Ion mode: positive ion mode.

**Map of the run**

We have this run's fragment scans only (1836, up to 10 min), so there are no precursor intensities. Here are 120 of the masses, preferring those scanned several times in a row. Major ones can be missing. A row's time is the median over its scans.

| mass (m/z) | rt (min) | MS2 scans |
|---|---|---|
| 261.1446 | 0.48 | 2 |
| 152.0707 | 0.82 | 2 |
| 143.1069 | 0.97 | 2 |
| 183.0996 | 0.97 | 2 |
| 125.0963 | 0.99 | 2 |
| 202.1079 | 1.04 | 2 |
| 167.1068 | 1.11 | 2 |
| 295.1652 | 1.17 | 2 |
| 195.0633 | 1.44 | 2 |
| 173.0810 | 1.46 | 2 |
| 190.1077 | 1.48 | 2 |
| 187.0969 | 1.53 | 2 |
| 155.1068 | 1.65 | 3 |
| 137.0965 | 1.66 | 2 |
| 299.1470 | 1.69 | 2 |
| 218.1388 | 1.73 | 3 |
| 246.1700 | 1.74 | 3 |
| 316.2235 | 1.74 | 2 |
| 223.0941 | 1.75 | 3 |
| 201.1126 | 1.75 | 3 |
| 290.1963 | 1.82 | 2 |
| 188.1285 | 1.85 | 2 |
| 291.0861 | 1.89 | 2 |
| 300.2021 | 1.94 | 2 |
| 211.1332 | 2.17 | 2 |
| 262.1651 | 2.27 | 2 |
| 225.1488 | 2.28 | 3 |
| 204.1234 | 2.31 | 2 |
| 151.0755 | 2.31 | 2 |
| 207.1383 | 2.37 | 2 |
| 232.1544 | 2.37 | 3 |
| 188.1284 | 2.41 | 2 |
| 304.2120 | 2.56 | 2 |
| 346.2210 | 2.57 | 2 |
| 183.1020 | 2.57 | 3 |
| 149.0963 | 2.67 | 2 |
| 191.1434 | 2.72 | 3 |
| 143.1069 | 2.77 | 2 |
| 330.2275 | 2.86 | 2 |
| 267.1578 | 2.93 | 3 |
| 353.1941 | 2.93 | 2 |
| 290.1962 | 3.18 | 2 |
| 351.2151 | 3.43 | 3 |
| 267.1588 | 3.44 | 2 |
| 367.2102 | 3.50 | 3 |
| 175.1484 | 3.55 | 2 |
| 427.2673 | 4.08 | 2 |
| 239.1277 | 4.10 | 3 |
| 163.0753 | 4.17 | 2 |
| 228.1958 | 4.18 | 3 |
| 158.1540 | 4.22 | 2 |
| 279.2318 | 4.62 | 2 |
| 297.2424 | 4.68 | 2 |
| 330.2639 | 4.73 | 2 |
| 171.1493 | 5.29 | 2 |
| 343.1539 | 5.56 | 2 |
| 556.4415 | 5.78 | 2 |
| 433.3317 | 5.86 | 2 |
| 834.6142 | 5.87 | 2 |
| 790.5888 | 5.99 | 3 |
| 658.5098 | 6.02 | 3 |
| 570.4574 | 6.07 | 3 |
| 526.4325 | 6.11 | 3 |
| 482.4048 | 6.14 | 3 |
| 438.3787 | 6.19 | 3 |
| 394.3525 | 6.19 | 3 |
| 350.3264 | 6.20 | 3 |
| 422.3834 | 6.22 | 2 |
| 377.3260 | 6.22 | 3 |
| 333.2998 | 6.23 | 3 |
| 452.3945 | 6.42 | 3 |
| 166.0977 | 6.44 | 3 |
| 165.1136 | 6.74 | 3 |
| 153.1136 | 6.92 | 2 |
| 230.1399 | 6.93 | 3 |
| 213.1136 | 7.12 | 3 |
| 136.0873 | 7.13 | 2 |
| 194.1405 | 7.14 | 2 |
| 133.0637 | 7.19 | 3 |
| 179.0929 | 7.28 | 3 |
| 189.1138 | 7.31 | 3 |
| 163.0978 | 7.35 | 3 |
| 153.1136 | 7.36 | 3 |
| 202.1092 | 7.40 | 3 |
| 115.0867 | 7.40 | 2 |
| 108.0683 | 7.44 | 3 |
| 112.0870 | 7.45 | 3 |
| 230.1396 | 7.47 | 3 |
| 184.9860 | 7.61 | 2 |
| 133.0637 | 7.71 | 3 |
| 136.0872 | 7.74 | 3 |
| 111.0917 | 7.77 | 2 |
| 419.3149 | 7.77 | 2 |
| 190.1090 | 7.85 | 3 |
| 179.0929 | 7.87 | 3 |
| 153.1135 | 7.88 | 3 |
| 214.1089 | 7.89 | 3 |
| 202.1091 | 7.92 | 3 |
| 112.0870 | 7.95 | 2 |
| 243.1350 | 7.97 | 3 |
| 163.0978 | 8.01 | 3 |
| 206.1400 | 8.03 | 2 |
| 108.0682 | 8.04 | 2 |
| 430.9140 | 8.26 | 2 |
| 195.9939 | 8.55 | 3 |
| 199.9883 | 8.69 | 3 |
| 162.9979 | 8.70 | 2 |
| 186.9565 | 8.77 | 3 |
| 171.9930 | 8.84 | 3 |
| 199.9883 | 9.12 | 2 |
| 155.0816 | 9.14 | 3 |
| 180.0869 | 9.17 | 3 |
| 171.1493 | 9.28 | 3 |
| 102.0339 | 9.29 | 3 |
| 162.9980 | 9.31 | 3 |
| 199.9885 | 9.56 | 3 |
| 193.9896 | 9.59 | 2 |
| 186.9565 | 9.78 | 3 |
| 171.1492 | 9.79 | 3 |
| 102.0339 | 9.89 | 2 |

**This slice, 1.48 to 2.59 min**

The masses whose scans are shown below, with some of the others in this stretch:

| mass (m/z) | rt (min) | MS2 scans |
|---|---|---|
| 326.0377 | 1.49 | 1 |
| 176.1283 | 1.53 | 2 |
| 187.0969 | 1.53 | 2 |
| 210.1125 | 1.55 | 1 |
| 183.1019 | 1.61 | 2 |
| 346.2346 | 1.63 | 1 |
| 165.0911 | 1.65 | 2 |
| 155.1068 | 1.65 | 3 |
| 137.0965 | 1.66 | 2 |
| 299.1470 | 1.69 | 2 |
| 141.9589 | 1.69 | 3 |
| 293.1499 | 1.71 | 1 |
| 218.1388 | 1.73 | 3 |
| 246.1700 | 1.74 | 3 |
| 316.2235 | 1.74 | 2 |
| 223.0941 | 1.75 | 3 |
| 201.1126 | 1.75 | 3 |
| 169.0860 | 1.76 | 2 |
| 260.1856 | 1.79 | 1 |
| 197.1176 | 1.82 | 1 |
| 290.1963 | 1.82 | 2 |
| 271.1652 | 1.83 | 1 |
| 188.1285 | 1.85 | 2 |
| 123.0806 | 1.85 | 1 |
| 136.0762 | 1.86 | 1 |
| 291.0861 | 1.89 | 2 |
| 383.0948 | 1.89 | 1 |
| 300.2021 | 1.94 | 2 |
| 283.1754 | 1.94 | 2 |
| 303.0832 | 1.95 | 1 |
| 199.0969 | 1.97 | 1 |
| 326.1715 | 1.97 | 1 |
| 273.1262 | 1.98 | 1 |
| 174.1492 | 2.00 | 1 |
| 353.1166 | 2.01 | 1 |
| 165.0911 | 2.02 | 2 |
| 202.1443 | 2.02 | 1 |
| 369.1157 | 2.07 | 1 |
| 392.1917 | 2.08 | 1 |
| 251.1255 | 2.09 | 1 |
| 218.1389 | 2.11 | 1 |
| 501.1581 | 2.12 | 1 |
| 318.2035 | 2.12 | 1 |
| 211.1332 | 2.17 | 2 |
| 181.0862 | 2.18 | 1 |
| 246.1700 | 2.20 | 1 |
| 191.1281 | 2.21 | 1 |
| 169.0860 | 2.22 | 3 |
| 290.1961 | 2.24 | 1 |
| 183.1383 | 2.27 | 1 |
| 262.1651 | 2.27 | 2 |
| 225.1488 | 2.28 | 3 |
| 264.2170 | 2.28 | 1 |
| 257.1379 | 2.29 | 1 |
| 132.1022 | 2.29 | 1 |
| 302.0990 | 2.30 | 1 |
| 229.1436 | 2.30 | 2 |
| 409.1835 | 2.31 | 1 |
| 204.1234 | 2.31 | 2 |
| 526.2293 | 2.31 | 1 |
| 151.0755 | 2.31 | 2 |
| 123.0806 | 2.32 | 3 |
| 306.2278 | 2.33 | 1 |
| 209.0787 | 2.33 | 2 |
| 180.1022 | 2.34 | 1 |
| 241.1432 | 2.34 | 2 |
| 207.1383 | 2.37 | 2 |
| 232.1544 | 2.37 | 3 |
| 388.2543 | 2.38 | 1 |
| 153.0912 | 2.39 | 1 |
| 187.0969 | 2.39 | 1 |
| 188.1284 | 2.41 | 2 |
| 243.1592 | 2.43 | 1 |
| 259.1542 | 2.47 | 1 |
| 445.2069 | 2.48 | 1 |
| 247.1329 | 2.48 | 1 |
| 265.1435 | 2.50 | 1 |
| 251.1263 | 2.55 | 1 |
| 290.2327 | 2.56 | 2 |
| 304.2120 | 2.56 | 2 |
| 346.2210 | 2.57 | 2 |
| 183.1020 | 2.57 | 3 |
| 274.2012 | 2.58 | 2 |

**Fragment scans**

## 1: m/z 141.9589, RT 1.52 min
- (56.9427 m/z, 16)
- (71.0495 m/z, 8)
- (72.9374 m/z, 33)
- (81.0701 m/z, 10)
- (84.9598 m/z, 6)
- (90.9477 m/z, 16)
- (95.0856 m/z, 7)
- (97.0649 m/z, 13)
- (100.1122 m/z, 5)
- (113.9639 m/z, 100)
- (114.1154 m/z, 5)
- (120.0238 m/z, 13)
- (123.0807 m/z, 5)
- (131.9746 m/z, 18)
Likely inorganic or metal-containing ion. (p = 0.80)

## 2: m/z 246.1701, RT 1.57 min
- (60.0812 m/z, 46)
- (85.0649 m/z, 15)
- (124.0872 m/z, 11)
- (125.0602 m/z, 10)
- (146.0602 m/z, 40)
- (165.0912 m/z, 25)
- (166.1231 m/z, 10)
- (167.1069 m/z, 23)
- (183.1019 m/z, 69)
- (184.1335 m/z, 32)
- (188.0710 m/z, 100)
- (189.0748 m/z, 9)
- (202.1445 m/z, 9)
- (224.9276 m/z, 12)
Composition C12H24NO4+; not identified further. A better scan would help confirm this. (p = 0.97).
Assigned peaks:
  60.0812 C3H10N+
  85.0649 C5H9O+
  125.0602 C7H9O2+
  165.0912 C10H13O2+
  166.1231 C10H16NO+
  167.1069 C10H15O2+
  183.1019 C10H15O3+
  184.1335 C10H18NO2+ loss of C2H6O2
  202.1445 C10H20NO3+ loss of C2H4O

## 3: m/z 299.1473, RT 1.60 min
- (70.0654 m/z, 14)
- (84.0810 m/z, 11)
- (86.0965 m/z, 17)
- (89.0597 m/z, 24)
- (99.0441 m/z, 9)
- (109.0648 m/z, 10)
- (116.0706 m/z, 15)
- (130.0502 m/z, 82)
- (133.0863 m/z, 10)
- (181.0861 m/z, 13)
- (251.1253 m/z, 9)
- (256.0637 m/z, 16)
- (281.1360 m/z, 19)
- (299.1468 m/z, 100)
Precursor loses H2O to 281.1360. By mass alone: 133.0863 C6H13O3+, 116.0706 C5H10NO2+, 109.0648 C7H9O+, 99.0441 C5H7O2+, 89.0597 C4H9O2+, 86.0965 C5H12N+, 84.0810 C5H10N+, 70.0654 C4H8N+. Often a marker: 89.0597 (polyethylene glycol unit), 86.0965 (leucine or isoleucine immonium), 70.0654 (proline immonium); isomers are possible. Formula: undetermined. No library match.

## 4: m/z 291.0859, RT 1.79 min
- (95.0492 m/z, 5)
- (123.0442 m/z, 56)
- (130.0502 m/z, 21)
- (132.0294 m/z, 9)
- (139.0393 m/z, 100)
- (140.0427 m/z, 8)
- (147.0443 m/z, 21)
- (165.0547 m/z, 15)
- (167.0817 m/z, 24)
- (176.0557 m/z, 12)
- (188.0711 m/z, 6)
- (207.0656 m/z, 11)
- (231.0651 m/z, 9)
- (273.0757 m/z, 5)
Level 3: C15H14O6 | [M+H]+ | epicatechin or isomer | Oc1cc(O)c2c(c1)OC(c1ccc(O)c(O)c1)C(O)C2 The spectrum does not separate it from 3`,4,4`,5,7-Pentahydroxyflavan (Oc1cc(O)c2c(c1)OC(c1ccc(O)c(O)c1)CC2O). (Phenylpropanoids and polyketides / Flavonoids).
Assigned peaks:
  95.0492 C6H7O+
  123.0442 C7H7O2+
  139.0393 C7H7O3+
  147.0443 C9H7O2+
  165.0547 C9H9O3+
  207.0656 C11H11O4+ loss of C4H4O2

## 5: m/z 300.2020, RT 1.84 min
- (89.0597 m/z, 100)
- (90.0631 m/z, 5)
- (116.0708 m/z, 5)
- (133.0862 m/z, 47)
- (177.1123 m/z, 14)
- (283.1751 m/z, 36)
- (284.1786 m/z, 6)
Best structure, with high confidence: Hexaethylene glycol, OCCOCCOCCOCCOCCOCCO (C12H26O7, [M+NH4]+). (p = 0.94). Class: Organooxygen compounds.
Structure candidates for C12H26O7 [M+NH4]+, most likely first:
  Hexaethylene glycol, OCCOCCOCCOCCOCCOCCO, p=94%
  not listed, p=6%
Assigned peaks:
  89.0597 C4H9O2+ from *CCOCCO
  133.0862 C6H13O3+ from *CCOCCOCCO
  283.1751 C12H27O7+ loss of NH3

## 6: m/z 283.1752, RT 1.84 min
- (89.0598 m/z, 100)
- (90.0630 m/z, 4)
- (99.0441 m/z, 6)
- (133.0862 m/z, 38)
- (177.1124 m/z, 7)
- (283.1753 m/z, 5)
Elutes with scan 5, and together they fit one molecule, C12H26O7, as [M+NH4]+ there and [M+H]+ here. C12H26O7, seen as [M+H]+. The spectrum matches Hexaethylene glycol, OCCOCCOCCOCCOCCOCCO (MSI level 2). (Organooxygen compounds).
Assigned peaks:
  89.0598 C4H9O2+ from *CCOCCO
  133.0862 C6H13O3+ from *CCOCCOCCO
  177.1124 C8H17O4+ from *CCOCCOCCOCCO
  283.1753 C12H27O7+ precursor

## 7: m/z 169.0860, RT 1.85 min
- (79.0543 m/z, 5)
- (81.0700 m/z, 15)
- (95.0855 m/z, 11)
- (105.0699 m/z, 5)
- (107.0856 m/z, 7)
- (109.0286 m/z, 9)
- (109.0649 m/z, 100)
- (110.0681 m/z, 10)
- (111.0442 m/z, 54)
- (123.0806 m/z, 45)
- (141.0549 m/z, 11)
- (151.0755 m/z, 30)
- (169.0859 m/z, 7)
Composition C9H13O3+; not identified further. (p = 1.00).
Assigned peaks:
  79.0543 C6H7+ loss of C3H6O3
  81.0700 C6H9+ loss of C3H4O3
  95.0855 C7H11+ loss of C2H2O3
  105.0699 C8H9+ loss of CH2O2 + H2O
  107.0856 C8H11+ loss of CH2O3
  109.0286 C6H5O2+ loss of C3H8O
  109.0649 C7H9O+ loss of C2H4O2
  111.0442 C6H7O2+ loss of C3H6O
  123.0806 C8H11O+ loss of CH2O2
  141.0549 C7H9O3+ loss of C2H4
  151.0755 C9H11O2+ loss of H2O
  169.0859 C9H13O3+ precursor

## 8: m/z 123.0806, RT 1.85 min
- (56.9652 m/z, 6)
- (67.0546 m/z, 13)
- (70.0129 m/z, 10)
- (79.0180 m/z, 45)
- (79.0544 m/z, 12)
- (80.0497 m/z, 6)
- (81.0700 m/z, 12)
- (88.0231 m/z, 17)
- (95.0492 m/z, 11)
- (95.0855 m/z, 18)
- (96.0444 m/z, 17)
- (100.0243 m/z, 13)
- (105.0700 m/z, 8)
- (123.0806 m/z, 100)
C8H11O+; most likely C8H10O as [M+H]+. No structure assigned. (p = 0.93).
Assigned peaks:
  67.0546 C5H7+ loss of C3H4O
  79.0180 C5H3O+ loss of C3H8
  79.0544 C6H7+ loss of C2H4O
  81.0700 C6H9+ loss of C2H2O
  95.0492 C6H7O+ loss of C2H4
  95.0855 C7H11+ loss of CO
  105.0700 C8H9+ loss of H2O
  123.0806 C8H11O+ precursor

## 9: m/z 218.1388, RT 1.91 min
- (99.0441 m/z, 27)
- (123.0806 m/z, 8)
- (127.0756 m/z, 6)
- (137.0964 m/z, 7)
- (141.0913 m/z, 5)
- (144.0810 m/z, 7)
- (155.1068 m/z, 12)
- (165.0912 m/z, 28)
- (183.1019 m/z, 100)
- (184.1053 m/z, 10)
C10H20NO4+; most likely C10H16O4 as [M+NH4]+. No structure assigned. (p = 0.99).
Structure candidates for C10H16O4 [M+NH4]+, most likely first:
  6,9-dioxo-decanoic acid, CC(=O)CCC(=O)CCCCC(=O)O, p=18%
  not listed, p=82%
Assigned peaks:
  99.0441 C5H7O2+
  123.0806 C8H11O+
  127.0756 C7H11O2+ loss of C3H9NO2
  137.0964 C9H13O+
  141.0913 C8H13O2+ loss of C2H7NO2
  155.1068 C9H15O2+ loss of CH5NO2
  165.0912 C10H13O2+ loss of 2 H2O + NH3
  183.1019 C10H15O3+ loss of H2O + NH3

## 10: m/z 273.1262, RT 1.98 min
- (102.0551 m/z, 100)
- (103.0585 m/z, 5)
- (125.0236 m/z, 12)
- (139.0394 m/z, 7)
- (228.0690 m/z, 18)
C12H21N2O3S+; most likely C12H20N2O3S as [M+H]+. No structure assigned. (p = 0.76).
Structure candidates for C12H20N2O3S [M+H]+, most likely first:
  CN(C)Cc1ccc(CSCCNC(=O)CO)o1, p=45%
  not listed, p=55%
Assigned peaks:
  102.0551 C4H8NO2+
  125.0236 C6H5O3+
  139.0394 C7H7O3+
  228.0690 C10H14NO3S+ loss of C2H7N

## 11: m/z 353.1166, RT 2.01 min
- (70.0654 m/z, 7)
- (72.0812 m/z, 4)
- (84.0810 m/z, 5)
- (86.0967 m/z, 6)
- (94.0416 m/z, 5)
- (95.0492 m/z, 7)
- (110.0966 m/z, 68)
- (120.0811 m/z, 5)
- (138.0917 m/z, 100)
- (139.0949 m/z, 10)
C16H21N2O5S+; most likely C16H20N2O5S as [M+H]+. No structure assigned. (p = 0.80).
Structure candidates for C16H20N2O5S [M+H]+, most likely first:
  CC(=O)OCC1=C(C(=O)O)N2C(=O)C(N=C3CCCCC3)C2SC1, p=21%
  not listed, p=79%
Assigned peaks:
  70.0654 C4H8N+
  72.0812 C4H10N+
  84.0810 C5H10N+
  86.0967 C5H12N+
  95.0492 C6H7O+
  110.0966 C7H12N+
  120.0811 C8H10N+
  138.0917 C8H12NO+

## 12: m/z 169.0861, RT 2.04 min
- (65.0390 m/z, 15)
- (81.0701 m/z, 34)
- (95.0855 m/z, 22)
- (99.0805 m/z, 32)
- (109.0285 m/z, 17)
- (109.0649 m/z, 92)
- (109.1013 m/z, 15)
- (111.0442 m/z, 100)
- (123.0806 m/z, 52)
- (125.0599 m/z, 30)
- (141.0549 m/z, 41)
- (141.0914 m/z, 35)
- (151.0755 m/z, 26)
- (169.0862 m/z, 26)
Composition C9H13O3+; not identified further. (p = 1.00).
Assigned peaks:
  65.0390 C5H5+
  81.0701 C6H9+ loss of C3H4O3
  95.0855 C7H11+ loss of C2H2O3
  99.0805 C6H11O+ loss of C3H2O2
  109.0285 C6H5O2+ loss of C3H8O
  109.0649 C7H9O+ loss of C2H4O2
  111.0442 C6H7O2+ loss of C3H6O
  123.0806 C8H11O+ loss of CH2O2
  125.0599 C7H9O2+ loss of C2H4O
  141.0549 C7H9O3+ loss of C2H4
  141.0914 C8H13O2+ loss of CO
  151.0755 C9H11O2+ loss of H2O
  169.0862 C9H13O3+ precursor

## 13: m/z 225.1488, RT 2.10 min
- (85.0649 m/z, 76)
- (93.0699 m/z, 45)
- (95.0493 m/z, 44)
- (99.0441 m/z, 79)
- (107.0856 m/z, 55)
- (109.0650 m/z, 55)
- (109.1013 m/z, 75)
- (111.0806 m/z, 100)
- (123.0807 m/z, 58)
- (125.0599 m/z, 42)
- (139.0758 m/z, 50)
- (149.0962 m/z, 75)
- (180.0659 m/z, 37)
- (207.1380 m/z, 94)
Composition C13H21O3+; not identified further. (p = 1.00).
Assigned peaks:
  85.0649 C5H9O+
  93.0699 C7H9+
  95.0493 C6H7O+
  99.0441 C5H7O2+
  107.0856 C8H11+
  109.0650 C7H9O+
  109.1013 C8H13+
  111.0806 C7H11O+
  123.0807 C8H11O+
  125.0599 C7H9O2+
  139.0758 C8H11O2+ loss of C5H10O
  149.0962 C10H13O+ loss of C3H8O2
  207.1380 C13H19O2+ loss of H2O

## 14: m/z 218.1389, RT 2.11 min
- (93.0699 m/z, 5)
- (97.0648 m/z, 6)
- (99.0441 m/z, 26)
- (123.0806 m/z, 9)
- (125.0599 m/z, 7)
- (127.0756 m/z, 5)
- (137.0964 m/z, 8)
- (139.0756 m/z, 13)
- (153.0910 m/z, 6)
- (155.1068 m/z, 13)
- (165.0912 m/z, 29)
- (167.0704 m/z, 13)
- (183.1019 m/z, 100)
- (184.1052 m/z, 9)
C10H20NO4+; most likely C10H16O4 as [M+NH4]+. No structure assigned. (p = 0.97).
Structure candidates for C10H16O4 [M+NH4]+, most likely first:
  6,9-dioxo-decanoic acid, CC(=O)CCC(=O)CCCCC(=O)O, p=17%
  not listed, p=83%
Assigned peaks:
  93.0699 C7H9+
  97.0648 C6H9O+
  99.0441 C5H7O2+
  123.0806 C8H11O+
  125.0599 C7H9O2+
  127.0756 C7H11O2+ loss of C3H9NO2
  137.0964 C9H13O+
  139.0756 C8H11O2+
  153.0910 C9H13O2+
  155.1068 C9H15O2+ loss of CH5NO2
  165.0912 C10H13O2+ loss of 2 H2O + NH3
  183.1019 C10H15O3+ loss of H2O + NH3

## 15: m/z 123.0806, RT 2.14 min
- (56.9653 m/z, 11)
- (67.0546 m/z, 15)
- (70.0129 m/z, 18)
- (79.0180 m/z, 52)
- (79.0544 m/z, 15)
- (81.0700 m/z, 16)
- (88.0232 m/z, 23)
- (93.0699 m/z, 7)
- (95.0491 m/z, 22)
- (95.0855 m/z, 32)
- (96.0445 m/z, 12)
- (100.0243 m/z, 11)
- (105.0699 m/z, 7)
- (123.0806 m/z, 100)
C8H11O+; most likely C8H10O as [M+H]+. No structure assigned. (p = 0.93).
Assigned peaks:
  67.0546 C5H7+ loss of C3H4O
  79.0180 C5H3O+ loss of C3H8
  79.0544 C6H7+ loss of C2H4O
  81.0700 C6H9+ loss of C2H2O
  93.0699 C7H9+ loss of CH2O
  95.0491 C6H7O+ loss of C2H4
  95.0855 C7H11+ loss of CO
  105.0699 C8H9+ loss of H2O
  123.0806 C8H11O+ precursor

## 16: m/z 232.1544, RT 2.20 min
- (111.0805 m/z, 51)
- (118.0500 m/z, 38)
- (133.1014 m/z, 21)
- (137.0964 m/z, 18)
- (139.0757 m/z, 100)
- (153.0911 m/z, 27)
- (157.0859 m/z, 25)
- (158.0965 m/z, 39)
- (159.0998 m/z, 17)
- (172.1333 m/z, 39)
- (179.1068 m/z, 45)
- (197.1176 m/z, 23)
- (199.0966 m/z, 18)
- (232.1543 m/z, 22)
Composition C11H22NO4+; not identified further. (p = 1.00).
Assigned peaks:
  111.0805 C7H11O+
  133.1014 C10H13+
  137.0964 C9H13O+
  139.0757 C8H11O2+
  153.0911 C9H13O2+
  157.0859 C8H13O3+ loss of C3H9NO
  172.1333 C9H18NO2+ loss of C2H4O2
  179.1068 C11H15O2+ loss of 2 H2O + NH3
  197.1176 C11H17O3+ loss of H2O + NH3
  232.1543 C11H22NO4+ precursor

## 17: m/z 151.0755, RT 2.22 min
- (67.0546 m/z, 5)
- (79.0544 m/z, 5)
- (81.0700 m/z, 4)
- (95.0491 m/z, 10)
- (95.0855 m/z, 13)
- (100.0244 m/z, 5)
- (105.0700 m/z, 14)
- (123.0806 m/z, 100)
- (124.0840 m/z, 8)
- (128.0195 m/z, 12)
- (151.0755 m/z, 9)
Composition C9H11O2+; not identified further. (p = 1.00).
Assigned peaks:
  67.0546 C5H7+ loss of C4H4O2
  79.0544 C6H7+ loss of C3H4O2
  81.0700 C6H9+ loss of C3H2O2
  95.0491 C6H7O+ loss of C3H4O
  95.0855 C7H11+ loss of C2O2
  105.0700 C8H9+ loss of CH2O2
  123.0806 C8H11O+ loss of CO
  151.0755 C9H11O2+ precursor

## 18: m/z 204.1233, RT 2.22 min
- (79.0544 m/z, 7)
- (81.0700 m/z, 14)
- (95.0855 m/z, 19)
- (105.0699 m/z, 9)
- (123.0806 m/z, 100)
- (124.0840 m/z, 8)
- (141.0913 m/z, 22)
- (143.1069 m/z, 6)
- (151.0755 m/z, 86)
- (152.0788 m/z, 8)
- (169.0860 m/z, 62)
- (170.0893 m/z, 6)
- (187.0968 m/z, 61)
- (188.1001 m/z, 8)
Composition C9H18NO4+; not identified further. (p = 1.00).
Assigned peaks:
  79.0544 C6H7+
  81.0700 C6H9+
  95.0855 C7H11+
  105.0699 C8H9+
  123.0806 C8H11O+
  141.0913 C8H13O2+ loss of CH5NO2
  143.1069 C8H15O2+ loss of CH3NO2
  151.0755 C9H11O2+ loss of 2 H2O + NH3
  169.0860 C9H13O3+ loss of H2O + NH3
  187.0968 C9H15O4+ loss of NH3

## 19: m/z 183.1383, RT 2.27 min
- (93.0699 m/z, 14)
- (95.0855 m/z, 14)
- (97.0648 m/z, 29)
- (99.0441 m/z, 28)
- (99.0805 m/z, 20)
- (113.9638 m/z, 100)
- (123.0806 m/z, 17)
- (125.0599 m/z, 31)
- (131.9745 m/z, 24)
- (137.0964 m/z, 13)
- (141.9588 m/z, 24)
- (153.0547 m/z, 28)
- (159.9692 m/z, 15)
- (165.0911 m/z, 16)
Composition C11H19O2+; not identified further. A better scan would help confirm this. Some main peaks are unassigned, so the spectrum may be mixed.

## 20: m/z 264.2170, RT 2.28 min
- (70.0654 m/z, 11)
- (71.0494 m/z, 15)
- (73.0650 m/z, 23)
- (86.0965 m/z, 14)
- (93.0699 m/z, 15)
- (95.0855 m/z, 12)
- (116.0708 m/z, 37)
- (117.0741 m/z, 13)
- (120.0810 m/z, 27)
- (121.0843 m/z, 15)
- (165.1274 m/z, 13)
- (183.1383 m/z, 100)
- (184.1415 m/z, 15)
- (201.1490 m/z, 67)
Best ion formula, uncertain: C13H30NO4+. (p = 0.81).
Assigned peaks:
  71.0494 C4H7O+
  73.0650 C4H9O+
  93.0699 C7H9+
  95.0855 C7H11+
  165.1274 C11H17O+
  183.1383 C11H19O2+
  201.1490 C11H21O3+

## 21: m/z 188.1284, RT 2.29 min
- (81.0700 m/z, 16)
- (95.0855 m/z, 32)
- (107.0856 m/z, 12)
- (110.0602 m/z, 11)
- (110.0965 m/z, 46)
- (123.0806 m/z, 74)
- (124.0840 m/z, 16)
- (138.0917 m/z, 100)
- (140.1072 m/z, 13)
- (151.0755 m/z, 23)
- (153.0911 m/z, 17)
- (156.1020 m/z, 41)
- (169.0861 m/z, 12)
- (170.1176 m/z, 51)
C9H18NO3+; most likely C9H17NO3 as [M+H]+. No structure assigned. (p = 0.76).
Assigned peaks:
  81.0700 C6H9+
  95.0855 C7H11+ loss of C2H7NO3
  107.0856 C8H11+
  110.0602 C6H8NO+
  110.0965 C7H12N+ loss of C2H6O3
  123.0806 C8H11O+
  138.0917 C8H12NO+
  140.1072 C8H14NO+ loss of CH4O2
  153.0911 C9H13O2+ loss of H2O + NH3
  156.1020 C8H14NO2+ loss of CH4O
  170.1176 C9H16NO2+ loss of H2O

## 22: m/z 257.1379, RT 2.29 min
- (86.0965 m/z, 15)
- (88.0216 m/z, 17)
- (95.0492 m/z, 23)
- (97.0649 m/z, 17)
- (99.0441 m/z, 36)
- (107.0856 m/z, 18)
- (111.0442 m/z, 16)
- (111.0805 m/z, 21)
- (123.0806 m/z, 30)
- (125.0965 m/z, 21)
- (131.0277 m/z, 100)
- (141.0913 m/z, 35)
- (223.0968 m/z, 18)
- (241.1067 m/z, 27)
Precursor loses C5H8O4 to 125.0965, C6H10O4 to 111.0805. By mass alone: 141.0913 C8H13O2+, 125.0965 C8H13O+, 123.0806 C8H11O+, 111.0805 C7H11O+, 111.0442 C6H7O2+, 107.0856 C8H11+, 99.0441 C5H7O2+, 97.0649 C6H9O+, 95.0492 C6H7O+, 86.0965 C5H12N+. Often a marker: 86.0965 (leucine or isoleucine immonium); isomers are possible. Formula: undetermined. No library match.

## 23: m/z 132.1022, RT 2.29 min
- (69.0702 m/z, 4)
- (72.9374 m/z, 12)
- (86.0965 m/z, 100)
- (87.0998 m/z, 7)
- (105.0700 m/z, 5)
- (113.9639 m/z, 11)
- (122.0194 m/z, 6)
C6H14NO2+; most likely C6H13NO2 as [M+H]+. No structure assigned. (p = 0.99).
Structure candidates for C6H13NO2 [M+H]+, most likely first:
  Leucine, CC(C)CC(N)C(=O)O, p=23%
  Isoleucine, CCC(C)C(N)C(=O)O, p=12%
  Norleucine, CCCCC(N)C(=O)O, p=5%
  not listed, p=60%
Assigned peaks:
  69.0702 C5H9+ loss of CH5NO2
  86.0965 C5H12N+ loss of CH2O2

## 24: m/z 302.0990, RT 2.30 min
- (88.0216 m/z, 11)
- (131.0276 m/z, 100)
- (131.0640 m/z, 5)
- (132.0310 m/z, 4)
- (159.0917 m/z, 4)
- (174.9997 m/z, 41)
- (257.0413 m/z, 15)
C12H20N3O2S2+; most likely C12H19N3O2S2 as [M+H]+. No structure assigned. (p = 0.72).
Assigned peaks:
  88.0216 C3H6NS+
  131.0276 C4H7N2OS+
  131.0640 C5H11N2S+
  159.0917 C10H11N2+
  174.9997 C5H7N2OS2+
  257.0413 C10H13N2O2S2+ loss of C2H7N

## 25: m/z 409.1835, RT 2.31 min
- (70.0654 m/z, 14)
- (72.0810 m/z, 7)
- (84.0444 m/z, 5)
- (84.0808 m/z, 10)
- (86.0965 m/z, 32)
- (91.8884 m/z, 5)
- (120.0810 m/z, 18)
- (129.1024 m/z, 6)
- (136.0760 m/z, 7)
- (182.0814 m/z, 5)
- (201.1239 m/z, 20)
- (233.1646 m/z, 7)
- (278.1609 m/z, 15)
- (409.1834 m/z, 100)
By mass alone: 136.0760 C8H10NO+, 129.1024 C6H13N2O+, 120.0810 C8H10N+, 86.0965 C5H12N+, 84.0808 C5H10N+, 84.0444 C4H6NO+, 72.0810 C4H10N+, 70.0654 C4H8N+. Often a marker: 136.0760 (tyrosine immonium), 120.0810 (phenylalanine immonium), 84.0808 (lysine or pipecolate immonium); isomers are possible. Candidate ion formulas, none certain: C17H25N6O6+ 0.20. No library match.

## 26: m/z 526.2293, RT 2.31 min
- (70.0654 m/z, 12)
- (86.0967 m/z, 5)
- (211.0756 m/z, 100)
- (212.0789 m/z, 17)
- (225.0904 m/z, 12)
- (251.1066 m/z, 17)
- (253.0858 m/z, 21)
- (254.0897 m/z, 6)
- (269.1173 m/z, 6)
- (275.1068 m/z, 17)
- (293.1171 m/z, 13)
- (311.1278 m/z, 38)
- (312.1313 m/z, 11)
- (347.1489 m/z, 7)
C25H36NO11+; most likely C25H32O11 as [M+NH4]+. No structure assigned. (p = 0.88).
Assigned peaks:
  211.0756 C14H11O2+
  225.0904 C15H13O2+
  251.1066 C17H15O2+
  253.0858 C16H13O3+
  269.1173 C17H17O3+
  275.1068 C19H15O2+
  347.1489 C19H23O6+

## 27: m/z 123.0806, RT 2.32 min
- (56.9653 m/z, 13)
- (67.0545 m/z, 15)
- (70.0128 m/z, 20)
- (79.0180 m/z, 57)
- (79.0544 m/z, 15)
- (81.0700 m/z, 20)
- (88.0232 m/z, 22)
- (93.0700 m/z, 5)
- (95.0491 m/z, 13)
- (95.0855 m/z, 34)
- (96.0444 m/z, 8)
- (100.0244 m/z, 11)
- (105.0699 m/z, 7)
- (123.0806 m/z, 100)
C8H11O+; most likely C8H10O as [M+H]+. No structure assigned. (p = 0.85).
Assigned peaks:
  67.0545 C5H7+ loss of C3H4O
  79.0180 C5H3O+ loss of C3H8
  79.0544 C6H7+ loss of C2H4O
  81.0700 C6H9+ loss of C2H2O
  93.0700 C7H9+ loss of CH2O
  95.0491 C6H7O+ loss of C2H4
  95.0855 C7H11+ loss of CO
  105.0699 C8H9+ loss of H2O
  123.0806 C8H11O+ precursor

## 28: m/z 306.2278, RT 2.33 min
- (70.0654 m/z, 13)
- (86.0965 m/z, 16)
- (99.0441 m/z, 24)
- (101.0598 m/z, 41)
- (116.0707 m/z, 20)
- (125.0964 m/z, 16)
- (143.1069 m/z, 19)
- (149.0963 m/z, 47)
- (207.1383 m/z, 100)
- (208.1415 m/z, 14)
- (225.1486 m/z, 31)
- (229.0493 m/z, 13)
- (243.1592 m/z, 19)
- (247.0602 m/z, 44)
Best ion formula, uncertain: C15H32NO5+. (p = 0.63).
Assigned peaks:
  99.0441 C5H7O2+
  101.0598 C5H9O2+
  125.0964 C8H13O+
  143.1069 C8H15O2+
  149.0963 C10H13O+
  207.1383 C13H19O2+
  225.1486 C13H21O3+
  243.1592 C13H23O4+

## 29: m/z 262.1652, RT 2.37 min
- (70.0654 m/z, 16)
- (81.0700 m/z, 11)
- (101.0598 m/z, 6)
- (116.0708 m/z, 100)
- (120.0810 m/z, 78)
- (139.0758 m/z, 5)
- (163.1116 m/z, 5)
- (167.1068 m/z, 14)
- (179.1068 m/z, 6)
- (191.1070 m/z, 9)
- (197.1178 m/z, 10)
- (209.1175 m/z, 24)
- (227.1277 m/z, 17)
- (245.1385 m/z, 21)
Composition C12H24NO5+; not identified further. (p = 1.00).
Assigned peaks:
  81.0700 C6H9+
  101.0598 C5H9O2+
  139.0758 C8H11O2+
  163.1116 C11H15O+
  167.1068 C10H15O2+
  179.1068 C11H15O2+
  191.1070 C12H15O2+
  197.1178 C11H17O3+
  209.1175 C12H17O3+ loss of 2 H2O + NH3
  227.1277 C12H19O4+ loss of H2O + NH3
  245.1385 C12H21O5+ loss of NH3

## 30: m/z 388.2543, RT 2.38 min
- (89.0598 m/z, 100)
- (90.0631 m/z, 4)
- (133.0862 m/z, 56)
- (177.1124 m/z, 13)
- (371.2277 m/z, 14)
Likely Octaethylene glycol, OCCOCCOCCOCCOCCOCCOCCOCCO (C16H34O9, [M+NH4]+). (p = 0.89). Class: Organooxygen compounds.
Structure candidates for C16H34O9 [M+NH4]+, most likely first:
  Octaethylene glycol, OCCOCCOCCOCCOCCOCCOCCOCCO, p=89%
  not listed, p=11%
Assigned peaks:
  89.0598 C4H9O2+ from *CCOCCO
  133.0862 C6H13O3+ from *CCOCCOCCO
  177.1124 C8H17O4+ from *CCOCCOCCOCCO
  371.2277 C16H35O9+ loss of NH3

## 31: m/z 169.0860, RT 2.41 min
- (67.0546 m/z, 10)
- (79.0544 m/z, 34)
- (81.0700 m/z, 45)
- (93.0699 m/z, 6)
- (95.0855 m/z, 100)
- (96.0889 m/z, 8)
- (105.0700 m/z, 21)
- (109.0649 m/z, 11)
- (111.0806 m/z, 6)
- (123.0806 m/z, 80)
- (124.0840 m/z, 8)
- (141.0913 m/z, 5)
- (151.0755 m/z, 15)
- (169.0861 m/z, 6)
Composition C9H13O3+; not identified further. (p = 1.00).
Assigned peaks:
  67.0546 C5H7+
  79.0544 C6H7+ loss of C3H6O3
  81.0700 C6H9+ loss of C3H4O3
  93.0699 C7H9+ loss of C2H4O3
  95.0855 C7H11+ loss of C2H2O3
  105.0700 C8H9+ loss of CH2O2 + H2O
  109.0649 C7H9O+ loss of C2H4O2
  111.0806 C7H11O+ loss of C2H2O2
  123.0806 C8H11O+ loss of CH2O2
  141.0913 C8H13O2+ loss of CO
  151.0755 C9H11O2+ loss of H2O
  169.0861 C9H13O3+ precursor

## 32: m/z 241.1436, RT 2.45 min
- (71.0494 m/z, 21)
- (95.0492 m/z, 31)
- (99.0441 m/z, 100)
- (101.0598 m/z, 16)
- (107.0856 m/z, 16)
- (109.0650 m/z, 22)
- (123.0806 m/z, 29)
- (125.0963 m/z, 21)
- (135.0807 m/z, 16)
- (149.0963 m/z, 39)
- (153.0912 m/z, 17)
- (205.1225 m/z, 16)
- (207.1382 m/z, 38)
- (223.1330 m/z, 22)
Composition C13H21O4+; not identified further. (p = 0.98).
Assigned peaks:
  71.0494 C4H7O+
  95.0492 C6H7O+
  99.0441 C5H7O2+
  101.0598 C5H9O2+
  107.0856 C8H11+
  109.0650 C7H9O+
  123.0806 C8H11O+
  125.0963 C8H13O+
  135.0807 C9H11O+
  149.0963 C10H13O+ loss of C3H8O3
  153.0912 C9H13O2+ loss of C4H8O2
  205.1225 C13H17O2+ loss of 2 H2O
  223.1330 C13H19O3+ loss of H2O

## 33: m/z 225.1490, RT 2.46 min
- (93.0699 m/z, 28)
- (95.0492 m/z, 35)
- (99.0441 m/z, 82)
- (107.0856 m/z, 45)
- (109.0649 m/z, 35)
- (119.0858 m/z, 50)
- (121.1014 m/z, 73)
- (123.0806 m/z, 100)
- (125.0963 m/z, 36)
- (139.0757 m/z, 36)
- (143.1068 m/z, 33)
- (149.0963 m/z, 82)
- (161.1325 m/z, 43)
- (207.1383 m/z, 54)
Composition C13H21O3+; not identified further. (p = 1.00).
Assigned peaks:
  93.0699 C7H9+
  95.0492 C6H7O+
  99.0441 C5H7O2+
  107.0856 C8H11+
  109.0649 C7H9O+
  119.0858 C9H11+
  121.1014 C9H13+
  123.0806 C8H11O+
  125.0963 C8H13O+
  139.0757 C8H11O2+ loss of C5H10O
  143.1068 C8H15O2+ loss of C5H6O
  149.0963 C10H13O+ loss of C3H8O2
  161.1325 C12H17+ loss of CH2O2 + H2O
  207.1383 C13H19O2+ loss of H2O

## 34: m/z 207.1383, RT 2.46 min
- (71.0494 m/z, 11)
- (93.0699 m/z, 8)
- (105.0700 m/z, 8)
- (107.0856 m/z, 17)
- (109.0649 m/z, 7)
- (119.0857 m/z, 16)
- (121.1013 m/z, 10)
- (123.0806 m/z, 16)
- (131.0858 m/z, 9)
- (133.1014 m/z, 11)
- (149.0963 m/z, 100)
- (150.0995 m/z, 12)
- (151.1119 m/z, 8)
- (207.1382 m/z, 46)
Composition C13H19O2+; not identified further. (p = 1.00).
Assigned peaks:
  71.0494 C4H7O+
  93.0699 C7H9+
  105.0700 C8H9+
  107.0856 C8H11+
  109.0649 C7H9O+ loss of C6H10O
  119.0857 C9H11+ loss of C4H8O2
  121.1013 C9H13+ loss of C4H6O2
  123.0806 C8H11O+ loss of C5H8O
  131.0858 C10H11+ loss of C3H8O2
  133.1014 C10H13+ loss of C3H6O2
  149.0963 C10H13O+ loss of C3H6O
  151.1119 C10H15O+ loss of C3H4O
  207.1382 C13H19O2+ precursor

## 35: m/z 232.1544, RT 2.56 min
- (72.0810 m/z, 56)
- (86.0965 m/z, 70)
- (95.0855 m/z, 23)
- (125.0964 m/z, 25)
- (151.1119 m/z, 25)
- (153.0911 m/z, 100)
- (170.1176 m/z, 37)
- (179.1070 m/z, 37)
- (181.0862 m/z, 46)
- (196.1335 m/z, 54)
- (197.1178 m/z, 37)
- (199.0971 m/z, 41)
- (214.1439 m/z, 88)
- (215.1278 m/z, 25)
Composition C11H22NO4+; not identified further. (p = 1.00).
Assigned peaks:
  95.0855 C7H11+
  125.0964 C8H13O+
  151.1119 C10H15O+
  153.0911 C9H13O2+
  170.1176 C9H16NO2+ loss of C2H6O2
  179.1070 C11H15O2+ loss of 2 H2O + NH3
  196.1335 C11H18NO2+ loss of 2 H2O
  197.1178 C11H17O3+ loss of H2O + NH3
  214.1439 C11H20NO3+ loss of H2O
  215.1278 C11H19O4+ loss of NH3

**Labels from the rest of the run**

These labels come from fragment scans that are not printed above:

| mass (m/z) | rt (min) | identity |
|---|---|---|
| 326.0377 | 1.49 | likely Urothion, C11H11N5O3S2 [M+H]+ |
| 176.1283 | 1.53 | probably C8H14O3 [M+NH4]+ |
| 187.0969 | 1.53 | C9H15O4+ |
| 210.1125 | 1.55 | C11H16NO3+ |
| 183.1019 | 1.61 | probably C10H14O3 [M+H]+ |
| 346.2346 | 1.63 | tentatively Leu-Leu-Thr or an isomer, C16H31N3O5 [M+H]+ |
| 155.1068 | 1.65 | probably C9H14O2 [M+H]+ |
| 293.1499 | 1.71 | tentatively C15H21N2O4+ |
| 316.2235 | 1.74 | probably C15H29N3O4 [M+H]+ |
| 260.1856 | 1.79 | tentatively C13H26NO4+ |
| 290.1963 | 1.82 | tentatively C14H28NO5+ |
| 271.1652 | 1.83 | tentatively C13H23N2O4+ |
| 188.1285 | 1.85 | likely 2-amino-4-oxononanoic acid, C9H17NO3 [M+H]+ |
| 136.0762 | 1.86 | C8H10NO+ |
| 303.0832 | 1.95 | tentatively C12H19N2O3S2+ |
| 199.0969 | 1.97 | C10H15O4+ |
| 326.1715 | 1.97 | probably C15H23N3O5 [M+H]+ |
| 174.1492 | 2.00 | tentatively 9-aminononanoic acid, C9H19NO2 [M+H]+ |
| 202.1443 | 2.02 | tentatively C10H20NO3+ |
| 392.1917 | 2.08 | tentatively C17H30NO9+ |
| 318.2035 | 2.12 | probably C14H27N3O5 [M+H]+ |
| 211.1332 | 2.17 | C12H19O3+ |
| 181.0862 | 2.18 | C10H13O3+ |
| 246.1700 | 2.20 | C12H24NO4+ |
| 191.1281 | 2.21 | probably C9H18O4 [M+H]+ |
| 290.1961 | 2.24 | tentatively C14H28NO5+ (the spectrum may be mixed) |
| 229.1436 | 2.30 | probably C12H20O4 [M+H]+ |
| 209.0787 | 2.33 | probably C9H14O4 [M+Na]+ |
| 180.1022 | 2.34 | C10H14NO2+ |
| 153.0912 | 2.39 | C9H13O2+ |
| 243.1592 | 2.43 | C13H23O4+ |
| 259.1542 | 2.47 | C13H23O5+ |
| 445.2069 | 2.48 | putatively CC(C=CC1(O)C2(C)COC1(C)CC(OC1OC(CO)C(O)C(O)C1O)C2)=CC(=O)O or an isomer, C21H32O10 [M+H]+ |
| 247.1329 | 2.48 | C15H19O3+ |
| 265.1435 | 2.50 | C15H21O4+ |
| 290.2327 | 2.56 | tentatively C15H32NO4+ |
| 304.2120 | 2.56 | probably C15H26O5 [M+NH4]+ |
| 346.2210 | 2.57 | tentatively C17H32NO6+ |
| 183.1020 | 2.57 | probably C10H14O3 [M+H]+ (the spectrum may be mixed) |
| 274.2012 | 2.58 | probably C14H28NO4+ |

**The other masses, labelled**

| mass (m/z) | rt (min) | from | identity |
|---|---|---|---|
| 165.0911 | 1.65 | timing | probably [M+H-2H2O]+ of the molecule that gives 218.1388 (C10H16O4) |
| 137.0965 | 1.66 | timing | probably [M+H-H2O]+ of the molecule that gives 155.1068 (C9H14O2) |
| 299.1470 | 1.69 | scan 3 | unassigned |
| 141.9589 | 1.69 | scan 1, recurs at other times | probably an inorganic or metal-containing ion (perhaps background, or a peak's tail) |
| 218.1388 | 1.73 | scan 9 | probably C10H16O4 [M+NH4]+ |
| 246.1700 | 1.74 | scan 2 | probably C12H24NO4+ |
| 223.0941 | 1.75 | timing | probably [M+Na]+ of the molecule that gives 218.1388 (C10H16O4) |
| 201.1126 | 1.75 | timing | probably [M+H]+ of the molecule that gives 218.1388 (C10H16O4) |
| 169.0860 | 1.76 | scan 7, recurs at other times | C9H13O3+ (perhaps background, or a peak's tail) |
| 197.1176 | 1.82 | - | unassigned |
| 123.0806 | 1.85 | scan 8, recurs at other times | probably C8H10O [M+H]+ (perhaps background, or a peak's tail) |
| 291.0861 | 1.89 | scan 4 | tentatively epicatechin or an isomer, C15H14O6 [M+H]+ |
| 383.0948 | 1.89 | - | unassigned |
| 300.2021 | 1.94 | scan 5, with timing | probably [M+NH4]+ of the molecule that gives 283.1754 (putatively Hexaethylene glycol), usually a lab contaminant |
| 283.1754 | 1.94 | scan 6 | putatively Hexaethylene glycol, C12H26O7 [M+H]+, usually a lab contaminant |
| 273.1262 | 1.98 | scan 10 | probably C12H20N2O3S [M+H]+ |
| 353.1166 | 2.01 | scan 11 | probably C16H20N2O5S [M+H]+ |
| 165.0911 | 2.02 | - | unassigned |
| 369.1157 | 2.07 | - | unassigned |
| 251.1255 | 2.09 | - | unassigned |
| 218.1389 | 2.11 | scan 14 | probably C10H16O4 [M+NH4]+ |
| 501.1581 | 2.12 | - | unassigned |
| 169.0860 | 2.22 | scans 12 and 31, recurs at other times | C9H13O3+ (perhaps background, or a peak's tail) |
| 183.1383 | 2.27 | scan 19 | probably C11H19O2+ (the spectrum may be mixed) |
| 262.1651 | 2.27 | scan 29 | C12H24NO5+ |
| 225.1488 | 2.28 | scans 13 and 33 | C13H21O3+ |
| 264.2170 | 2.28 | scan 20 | tentatively C13H30NO4+ |
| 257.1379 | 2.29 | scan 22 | unassigned |
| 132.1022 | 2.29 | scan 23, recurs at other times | probably C6H13NO2 [M+H]+ (perhaps background, or a peak's tail) |
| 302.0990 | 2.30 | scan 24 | probably C12H19N3O2S2 [M+H]+ |
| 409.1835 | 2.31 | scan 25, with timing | probably [M+K]+ of the molecule that gives 388.2543 (likely Octaethylene glycol), usually a lab contaminant |
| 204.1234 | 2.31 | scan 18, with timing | probably [M+NH4]+ of the molecule that gives 209.0787 (C9H14O4) |
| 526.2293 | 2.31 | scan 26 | probably C25H32O11 [M+NH4]+ |
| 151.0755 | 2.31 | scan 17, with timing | probably [M+H-2H2O]+ of the molecule that gives 209.0787 (C9H14O4) |
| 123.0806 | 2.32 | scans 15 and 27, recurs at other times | probably C8H10O [M+H]+ (perhaps background, or a peak's tail) |
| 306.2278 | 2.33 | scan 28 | tentatively C15H32NO5+ |
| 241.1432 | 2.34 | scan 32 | C13H21O4+ |
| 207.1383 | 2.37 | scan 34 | C13H19O2+ |
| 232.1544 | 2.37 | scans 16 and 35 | C11H22NO4+ |
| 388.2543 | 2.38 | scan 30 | likely Octaethylene glycol, C16H34O9 [M+NH4]+, usually a lab contaminant |
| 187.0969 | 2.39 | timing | probably [M+H]+ of the molecule that gives 209.0787 (C9H14O4) |
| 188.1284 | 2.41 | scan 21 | probably C9H17NO3 [M+H]+ |
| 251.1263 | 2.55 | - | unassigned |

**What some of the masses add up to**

- At 1.65 min, 2 masses probably come from one molecule, C9H14O2: 155.1068 [M+H]+ and 137.0965 [M+H-H2O]+.
- At 1.73 min, 4 masses probably come from one molecule, C10H16O4: 218.1388 [M+NH4]+, 201.1126 [M+H]+, 223.0941 [M+Na]+ and 165.0911 [M+H-2H2O]+.
- At 1.94 min, 2 masses probably come from one molecule, putatively Hexaethylene glycol (C12H26O7), usually a lab contaminant: 283.1754 [M+H]+ and 300.2021 [M+NH4]+.
- At 2.33 min, 4 masses probably come from one molecule, C9H14O4: 209.0787 [M+Na]+, 187.0969 [M+H]+, 204.1234 [M+NH4]+ and 151.0755 [M+H-2H2O]+.
- At 2.38 min, 2 masses probably come from one molecule, likely Octaethylene glycol (C16H34O9), usually a lab contaminant: 388.2543 [M+NH4]+ and 409.1835 [M+K]+.